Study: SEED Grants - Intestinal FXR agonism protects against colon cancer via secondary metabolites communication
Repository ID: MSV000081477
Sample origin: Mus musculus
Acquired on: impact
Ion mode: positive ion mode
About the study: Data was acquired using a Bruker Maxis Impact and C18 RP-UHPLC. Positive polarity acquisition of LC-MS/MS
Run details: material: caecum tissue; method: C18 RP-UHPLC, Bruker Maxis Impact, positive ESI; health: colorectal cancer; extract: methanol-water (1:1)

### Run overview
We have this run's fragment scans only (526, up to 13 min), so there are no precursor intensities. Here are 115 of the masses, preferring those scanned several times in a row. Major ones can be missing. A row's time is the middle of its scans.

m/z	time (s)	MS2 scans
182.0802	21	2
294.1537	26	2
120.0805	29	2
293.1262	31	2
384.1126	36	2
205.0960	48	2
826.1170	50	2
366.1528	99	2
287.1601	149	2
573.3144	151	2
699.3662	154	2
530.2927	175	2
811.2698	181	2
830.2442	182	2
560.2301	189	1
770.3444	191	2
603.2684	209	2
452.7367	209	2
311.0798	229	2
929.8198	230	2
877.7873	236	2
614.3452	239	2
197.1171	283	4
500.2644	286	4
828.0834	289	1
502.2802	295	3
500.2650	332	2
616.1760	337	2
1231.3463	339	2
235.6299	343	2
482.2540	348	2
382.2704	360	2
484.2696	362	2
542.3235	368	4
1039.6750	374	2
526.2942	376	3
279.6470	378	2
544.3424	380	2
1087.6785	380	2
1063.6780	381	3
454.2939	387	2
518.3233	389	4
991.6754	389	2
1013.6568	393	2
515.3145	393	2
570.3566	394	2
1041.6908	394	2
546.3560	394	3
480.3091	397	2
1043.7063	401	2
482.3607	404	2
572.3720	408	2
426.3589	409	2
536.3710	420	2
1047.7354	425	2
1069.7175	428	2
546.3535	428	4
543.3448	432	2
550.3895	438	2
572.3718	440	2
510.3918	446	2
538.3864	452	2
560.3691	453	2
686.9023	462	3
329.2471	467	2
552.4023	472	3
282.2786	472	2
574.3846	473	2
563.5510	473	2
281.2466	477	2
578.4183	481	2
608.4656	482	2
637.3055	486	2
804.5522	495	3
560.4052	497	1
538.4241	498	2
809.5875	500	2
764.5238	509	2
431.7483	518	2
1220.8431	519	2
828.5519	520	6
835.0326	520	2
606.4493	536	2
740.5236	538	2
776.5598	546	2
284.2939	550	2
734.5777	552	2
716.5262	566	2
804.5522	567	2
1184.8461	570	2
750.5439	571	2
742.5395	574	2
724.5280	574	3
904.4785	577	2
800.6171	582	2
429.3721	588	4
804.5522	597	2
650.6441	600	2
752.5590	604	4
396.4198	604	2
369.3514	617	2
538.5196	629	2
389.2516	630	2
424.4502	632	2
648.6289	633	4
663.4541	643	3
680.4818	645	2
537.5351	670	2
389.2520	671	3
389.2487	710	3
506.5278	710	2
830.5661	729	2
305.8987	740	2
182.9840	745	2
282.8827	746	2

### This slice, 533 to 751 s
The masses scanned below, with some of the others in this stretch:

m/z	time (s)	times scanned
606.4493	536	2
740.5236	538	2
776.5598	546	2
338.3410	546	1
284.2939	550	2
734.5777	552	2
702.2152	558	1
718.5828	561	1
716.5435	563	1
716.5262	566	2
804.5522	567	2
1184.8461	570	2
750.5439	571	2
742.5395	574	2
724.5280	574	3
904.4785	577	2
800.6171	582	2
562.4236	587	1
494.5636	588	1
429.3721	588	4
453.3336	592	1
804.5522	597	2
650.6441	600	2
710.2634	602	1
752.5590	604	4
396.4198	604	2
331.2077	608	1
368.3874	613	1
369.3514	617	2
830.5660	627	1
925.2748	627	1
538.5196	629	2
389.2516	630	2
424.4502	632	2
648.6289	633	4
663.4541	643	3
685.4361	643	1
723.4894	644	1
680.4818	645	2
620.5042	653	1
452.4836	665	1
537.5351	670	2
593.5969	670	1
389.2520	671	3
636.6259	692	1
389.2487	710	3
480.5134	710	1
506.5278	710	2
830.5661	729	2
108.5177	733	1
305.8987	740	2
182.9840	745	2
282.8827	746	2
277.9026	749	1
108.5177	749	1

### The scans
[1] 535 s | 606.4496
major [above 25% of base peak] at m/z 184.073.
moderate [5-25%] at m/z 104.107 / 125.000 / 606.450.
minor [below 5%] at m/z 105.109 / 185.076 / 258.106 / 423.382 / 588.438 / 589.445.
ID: Lipid: LPC 24:1 (C32H64NO7P, [M+H]+).
Peak assignments: 104.107 C5H14NO+ | 125.000 C2H6O4P+ | 606.450 C32H65NO7P+ precursor

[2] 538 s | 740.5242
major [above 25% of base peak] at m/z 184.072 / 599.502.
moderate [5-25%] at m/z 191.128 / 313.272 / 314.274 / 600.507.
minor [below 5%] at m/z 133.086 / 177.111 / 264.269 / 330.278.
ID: The ion is C41H75NO8P+.
Peak assignments: 191.128 C9H19O4+ | 313.272 C19H37O3+ | 599.502 C39H67O4+ (loss of C2H8NO4P)

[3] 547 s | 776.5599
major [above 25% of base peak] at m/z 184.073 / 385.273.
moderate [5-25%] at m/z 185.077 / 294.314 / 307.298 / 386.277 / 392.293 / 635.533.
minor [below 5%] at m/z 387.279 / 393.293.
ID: The ion is C45H79NO7P+.
Peak assignments: 294.314 C20H40N+ | 307.298 C21H39O+

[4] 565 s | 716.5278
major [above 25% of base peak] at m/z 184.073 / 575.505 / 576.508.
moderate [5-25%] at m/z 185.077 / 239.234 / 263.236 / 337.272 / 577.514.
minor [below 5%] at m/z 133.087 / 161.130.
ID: The ion is C39H75NO8P+.
Peak assignments: 263.236 C18H31O+ | 337.272 C21H37O3+ | 575.505 C37H67O4+ (loss of C2H8NO4P)

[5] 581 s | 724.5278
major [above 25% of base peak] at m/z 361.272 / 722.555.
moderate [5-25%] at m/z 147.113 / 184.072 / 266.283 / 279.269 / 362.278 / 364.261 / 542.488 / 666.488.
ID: The ion is C41H75NO7P+.

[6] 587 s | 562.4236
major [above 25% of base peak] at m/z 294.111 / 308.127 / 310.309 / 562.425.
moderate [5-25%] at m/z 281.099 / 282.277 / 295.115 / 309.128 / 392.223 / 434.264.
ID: Candidate ion formulas, none certain: C30H61NO6P+ 0.45. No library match.

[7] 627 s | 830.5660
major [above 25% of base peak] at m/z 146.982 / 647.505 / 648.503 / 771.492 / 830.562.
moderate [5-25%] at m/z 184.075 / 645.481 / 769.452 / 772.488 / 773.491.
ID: Likely formula C46H82NO8P ([M+Na]+, ion C46H82NNaO8P+).
Peak assignments: 146.982 C2H5NaO4P+ | 771.492 C43H73NaO8P+ (loss of C3H9N) | 772.488 C42H72NNaO8P+ (loss of C4H10) | 830.562 C46H82NNaO8P+ precursor

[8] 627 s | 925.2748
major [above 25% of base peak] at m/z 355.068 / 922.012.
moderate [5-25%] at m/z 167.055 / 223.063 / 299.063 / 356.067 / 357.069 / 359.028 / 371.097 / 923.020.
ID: Likely siloxane background ion. This scan alone may not settle the call.

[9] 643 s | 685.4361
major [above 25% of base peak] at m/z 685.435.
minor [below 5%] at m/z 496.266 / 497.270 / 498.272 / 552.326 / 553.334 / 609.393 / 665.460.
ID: Tentative composition C42H63NaO4P+. This ion alone may not settle the call.

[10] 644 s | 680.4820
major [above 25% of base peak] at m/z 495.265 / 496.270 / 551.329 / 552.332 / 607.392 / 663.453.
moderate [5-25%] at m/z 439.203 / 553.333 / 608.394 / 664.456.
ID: [M+NH4]+ of C42H63O4P, probably Tris(2,4-di-tert-butylphenyl)phosphate, CC(C)(C)c1ccc(OP(=O)(Oc2ccc(C(C)(C)C)cc2C(C)(C)C)Oc2ccc(C(C)(C)C)cc2C(C)(C)C)c(C(C)(C)C)c1.
Peak assignments: 439.203 C26H32O4P+ | 495.265 C30H40O4P+ (loss of C12H27N) | 551.329 C34H48O4P+ (loss of C8H19N) | 607.392 C38H56O4P+ (loss of C4H11N) | 663.453 C42H64O4P+ (loss of NH3)
Possible structures for C42H63O4P [M+NH4]+ (probability): Tris(2,4-di-tert-butylphenyl)phosphate, CC(C)(C)c1ccc(OP(=O)(Oc2ccc(C(C)(C)C)cc2C(C)(C)C)Oc2ccc(C(C)(C)C)cc2C(C)(C)C)c(C(C)(C)C)c1 0.80 | something else 0.20

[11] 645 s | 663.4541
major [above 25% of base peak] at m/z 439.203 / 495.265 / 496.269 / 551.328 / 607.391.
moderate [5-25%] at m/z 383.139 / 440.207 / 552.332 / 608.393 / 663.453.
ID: Appears at about the same time as scan 10, and together they fit one molecule, C42H63O4P, as [M+NH4]+ there and [M+H]+ here. [M+H]+ of Tris(2,4-di-tert-butylphenyl)phosphate (C42H63O4P); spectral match. CC(C)(C)c1ccc(OP(=O)(Oc2ccc(C(C)(C)C)cc2C(C)(C)C)Oc2ccc(C(C)(C)C)cc2C(C)(C)C)c(C(C)(C)C)c1.
Peak assignments: 383.139 C22H24O4P+ | 439.203 C26H32O4P+ | 495.265 C30H40O4P+ (loss of C12H24) | 551.328 C34H48O4P+ (loss of C8H16) | 607.391 C38H56O4P+ (loss of C4H8) | 663.453 C42H64O4P+ precursor

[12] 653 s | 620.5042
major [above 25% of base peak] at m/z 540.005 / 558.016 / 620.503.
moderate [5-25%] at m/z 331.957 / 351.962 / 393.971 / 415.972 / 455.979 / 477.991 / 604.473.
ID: Likely inorganic or metal-containing ion. This scan alone may not settle the call.

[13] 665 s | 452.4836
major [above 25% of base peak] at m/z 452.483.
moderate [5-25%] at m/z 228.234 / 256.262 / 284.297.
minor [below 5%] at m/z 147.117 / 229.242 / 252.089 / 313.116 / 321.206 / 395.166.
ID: The ion is C30H62NO+. This scan alone may not settle the call.

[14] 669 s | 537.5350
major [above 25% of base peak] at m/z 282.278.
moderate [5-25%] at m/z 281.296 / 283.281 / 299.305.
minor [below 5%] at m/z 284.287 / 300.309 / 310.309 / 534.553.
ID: [M+H]+ of C34H68N2O2; a weak lead is N-[2-(hexadecanoylamino)ethyl]hexadecanamide, CCCCCCCCCCCCCCCC(=O)NCCNC(=O)CCCCCCCCCCCCCCC or something close to it.
Peak assignments: 281.296 C18H37N2+ | 282.278 C18H36NO+ | 299.305 C18H39N2O+

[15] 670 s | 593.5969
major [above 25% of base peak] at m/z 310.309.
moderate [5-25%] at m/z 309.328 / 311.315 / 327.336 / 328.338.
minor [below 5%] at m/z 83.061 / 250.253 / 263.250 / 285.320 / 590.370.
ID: [M+H]+ of C38H76N2O2; probably CCCCCCCCCCCCCCCCCC(=O)NCCNC(=O)CCCCCCCCCCCCCCCCC or a near isomer.
Peak assignments: 83.061 C4H7N2+ | 309.328 C20H41N2+ | 310.309 C20H40NO+ | 327.336 C20H43N2O+

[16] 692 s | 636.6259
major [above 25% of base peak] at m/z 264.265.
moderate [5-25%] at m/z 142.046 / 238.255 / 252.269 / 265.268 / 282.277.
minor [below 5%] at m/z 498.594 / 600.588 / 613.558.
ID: The ion is C41H82NO3+. This scan alone may not settle the call. Much of the strong signal is not assigned to this ion.

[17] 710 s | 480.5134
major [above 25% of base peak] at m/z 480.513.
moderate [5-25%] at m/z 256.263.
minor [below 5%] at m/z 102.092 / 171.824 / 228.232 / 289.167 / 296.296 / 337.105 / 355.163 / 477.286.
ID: Likely formula C32H65NO ([M+H]+, ion C32H66NO+).
Peak assignments: 102.092 C5H12NO+ | 228.232 C14H30NO+ | 256.263 C16H34NO+ | 296.296 C19H38NO+ (loss of C13H28) | 480.513 C32H66NO+ precursor

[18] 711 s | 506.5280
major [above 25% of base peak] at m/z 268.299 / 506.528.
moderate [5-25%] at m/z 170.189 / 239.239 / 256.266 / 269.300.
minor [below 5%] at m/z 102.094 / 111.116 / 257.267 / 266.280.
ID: The ion is C34H68NO+. This scan alone may not settle the call.
Peak assignments: 170.189 C11H24N+ | 268.299 C18H38N+ | 506.528 C34H68NO+ precursor

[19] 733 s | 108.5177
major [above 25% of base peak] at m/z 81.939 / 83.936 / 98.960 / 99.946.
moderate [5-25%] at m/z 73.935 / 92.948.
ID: Likely inorganic or metal-containing ion.

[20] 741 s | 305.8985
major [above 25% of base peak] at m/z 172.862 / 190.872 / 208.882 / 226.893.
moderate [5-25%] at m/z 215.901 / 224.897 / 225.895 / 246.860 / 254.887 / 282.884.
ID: Likely inorganic or metal-containing ion.

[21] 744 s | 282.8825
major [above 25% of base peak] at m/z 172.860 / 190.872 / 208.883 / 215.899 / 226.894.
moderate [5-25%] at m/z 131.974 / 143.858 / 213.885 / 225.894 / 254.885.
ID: Likely inorganic or metal-containing ion.

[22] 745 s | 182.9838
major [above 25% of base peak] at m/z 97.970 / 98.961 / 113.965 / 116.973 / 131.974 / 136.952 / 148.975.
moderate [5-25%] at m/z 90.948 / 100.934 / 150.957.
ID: Likely inorganic or metal-containing ion.

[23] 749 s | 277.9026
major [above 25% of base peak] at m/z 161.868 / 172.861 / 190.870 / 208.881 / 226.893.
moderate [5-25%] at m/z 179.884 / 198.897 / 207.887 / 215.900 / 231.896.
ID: Likely inorganic or metal-containing ion.

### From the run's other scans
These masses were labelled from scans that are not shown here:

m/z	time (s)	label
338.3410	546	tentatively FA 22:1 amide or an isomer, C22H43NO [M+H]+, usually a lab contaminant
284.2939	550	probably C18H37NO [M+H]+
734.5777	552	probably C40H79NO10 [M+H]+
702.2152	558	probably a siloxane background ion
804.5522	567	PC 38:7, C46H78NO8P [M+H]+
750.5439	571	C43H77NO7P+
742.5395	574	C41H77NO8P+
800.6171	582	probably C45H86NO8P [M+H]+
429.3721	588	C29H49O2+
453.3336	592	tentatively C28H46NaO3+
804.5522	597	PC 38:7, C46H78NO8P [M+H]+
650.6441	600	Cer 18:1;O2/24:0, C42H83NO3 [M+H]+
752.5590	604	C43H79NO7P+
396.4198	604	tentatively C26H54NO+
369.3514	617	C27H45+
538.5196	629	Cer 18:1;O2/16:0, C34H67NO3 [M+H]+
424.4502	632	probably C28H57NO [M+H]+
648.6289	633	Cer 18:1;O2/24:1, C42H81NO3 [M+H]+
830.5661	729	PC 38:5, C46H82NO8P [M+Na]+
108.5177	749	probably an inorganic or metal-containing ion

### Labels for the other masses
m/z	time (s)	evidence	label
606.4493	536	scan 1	LPC 24:1, C32H64NO7P [M+H]+
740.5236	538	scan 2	C41H75NO8P+
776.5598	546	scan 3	C45H79NO7P+
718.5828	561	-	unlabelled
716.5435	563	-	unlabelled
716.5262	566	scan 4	C39H75NO8P+
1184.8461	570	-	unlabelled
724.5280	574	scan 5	probably C41H75NO7P+
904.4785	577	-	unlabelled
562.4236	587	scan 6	unlabelled
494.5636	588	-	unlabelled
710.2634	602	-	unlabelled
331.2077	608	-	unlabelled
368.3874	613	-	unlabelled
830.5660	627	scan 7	probably C46H82NO8P [M+Na]+
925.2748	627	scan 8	probably a siloxane background ion
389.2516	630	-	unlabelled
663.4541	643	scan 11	putatively Tris(2,4-di-tert-butylphenyl)phosphate, C42H63O4P [M+H]+, usually a lab contaminant
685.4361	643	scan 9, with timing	probably [M+Na]+ of the molecule that gives 663.4541 (putatively Tris(2,4-di-tert-butylphenyl)phosphate), usually a lab contaminant
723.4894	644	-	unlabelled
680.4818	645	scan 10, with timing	probably [M+NH4]+ of the molecule that gives 663.4541 (putatively Tris(2,4-di-tert-butylphenyl)phosphate), usually a lab contaminant
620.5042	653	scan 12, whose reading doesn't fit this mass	unlabelled
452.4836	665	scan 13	probably C30H62NO+
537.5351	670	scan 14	tentatively N-[2-(hexadecanoylamino)ethyl]hexadecanamide or an isomer, C34H68N2O2 [M+H]+, usually a lab contaminant
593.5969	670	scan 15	likely CCCCCCCCCCCCCCCCCC(=O)NCCNC(=O)CCCCCCCCCCCCCCCCC or an isomer, C38H76N2O2 [M+H]+, usually a lab contaminant
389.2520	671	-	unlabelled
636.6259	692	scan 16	probably C41H82NO3+ (the spectrum may be mixed)
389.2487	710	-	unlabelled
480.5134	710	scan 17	probably C32H65NO [M+H]+
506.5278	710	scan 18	probably C34H68NO+
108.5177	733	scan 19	probably an inorganic or metal-containing ion
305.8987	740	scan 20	probably an inorganic or metal-containing ion
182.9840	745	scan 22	probably an inorganic or metal-containing ion
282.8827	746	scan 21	probably an inorganic or metal-containing ion
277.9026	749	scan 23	probably an inorganic or metal-containing ion

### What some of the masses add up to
- At 643 s, 3 masses probably come from one molecule, putatively Tris(2,4-di-tert-butylphenyl)phosphate (C42H63O4P), usually a lab contaminant: 663.4541 [M+H]+, 685.4361 [M+Na]+ and 680.4818 [M+NH4]+.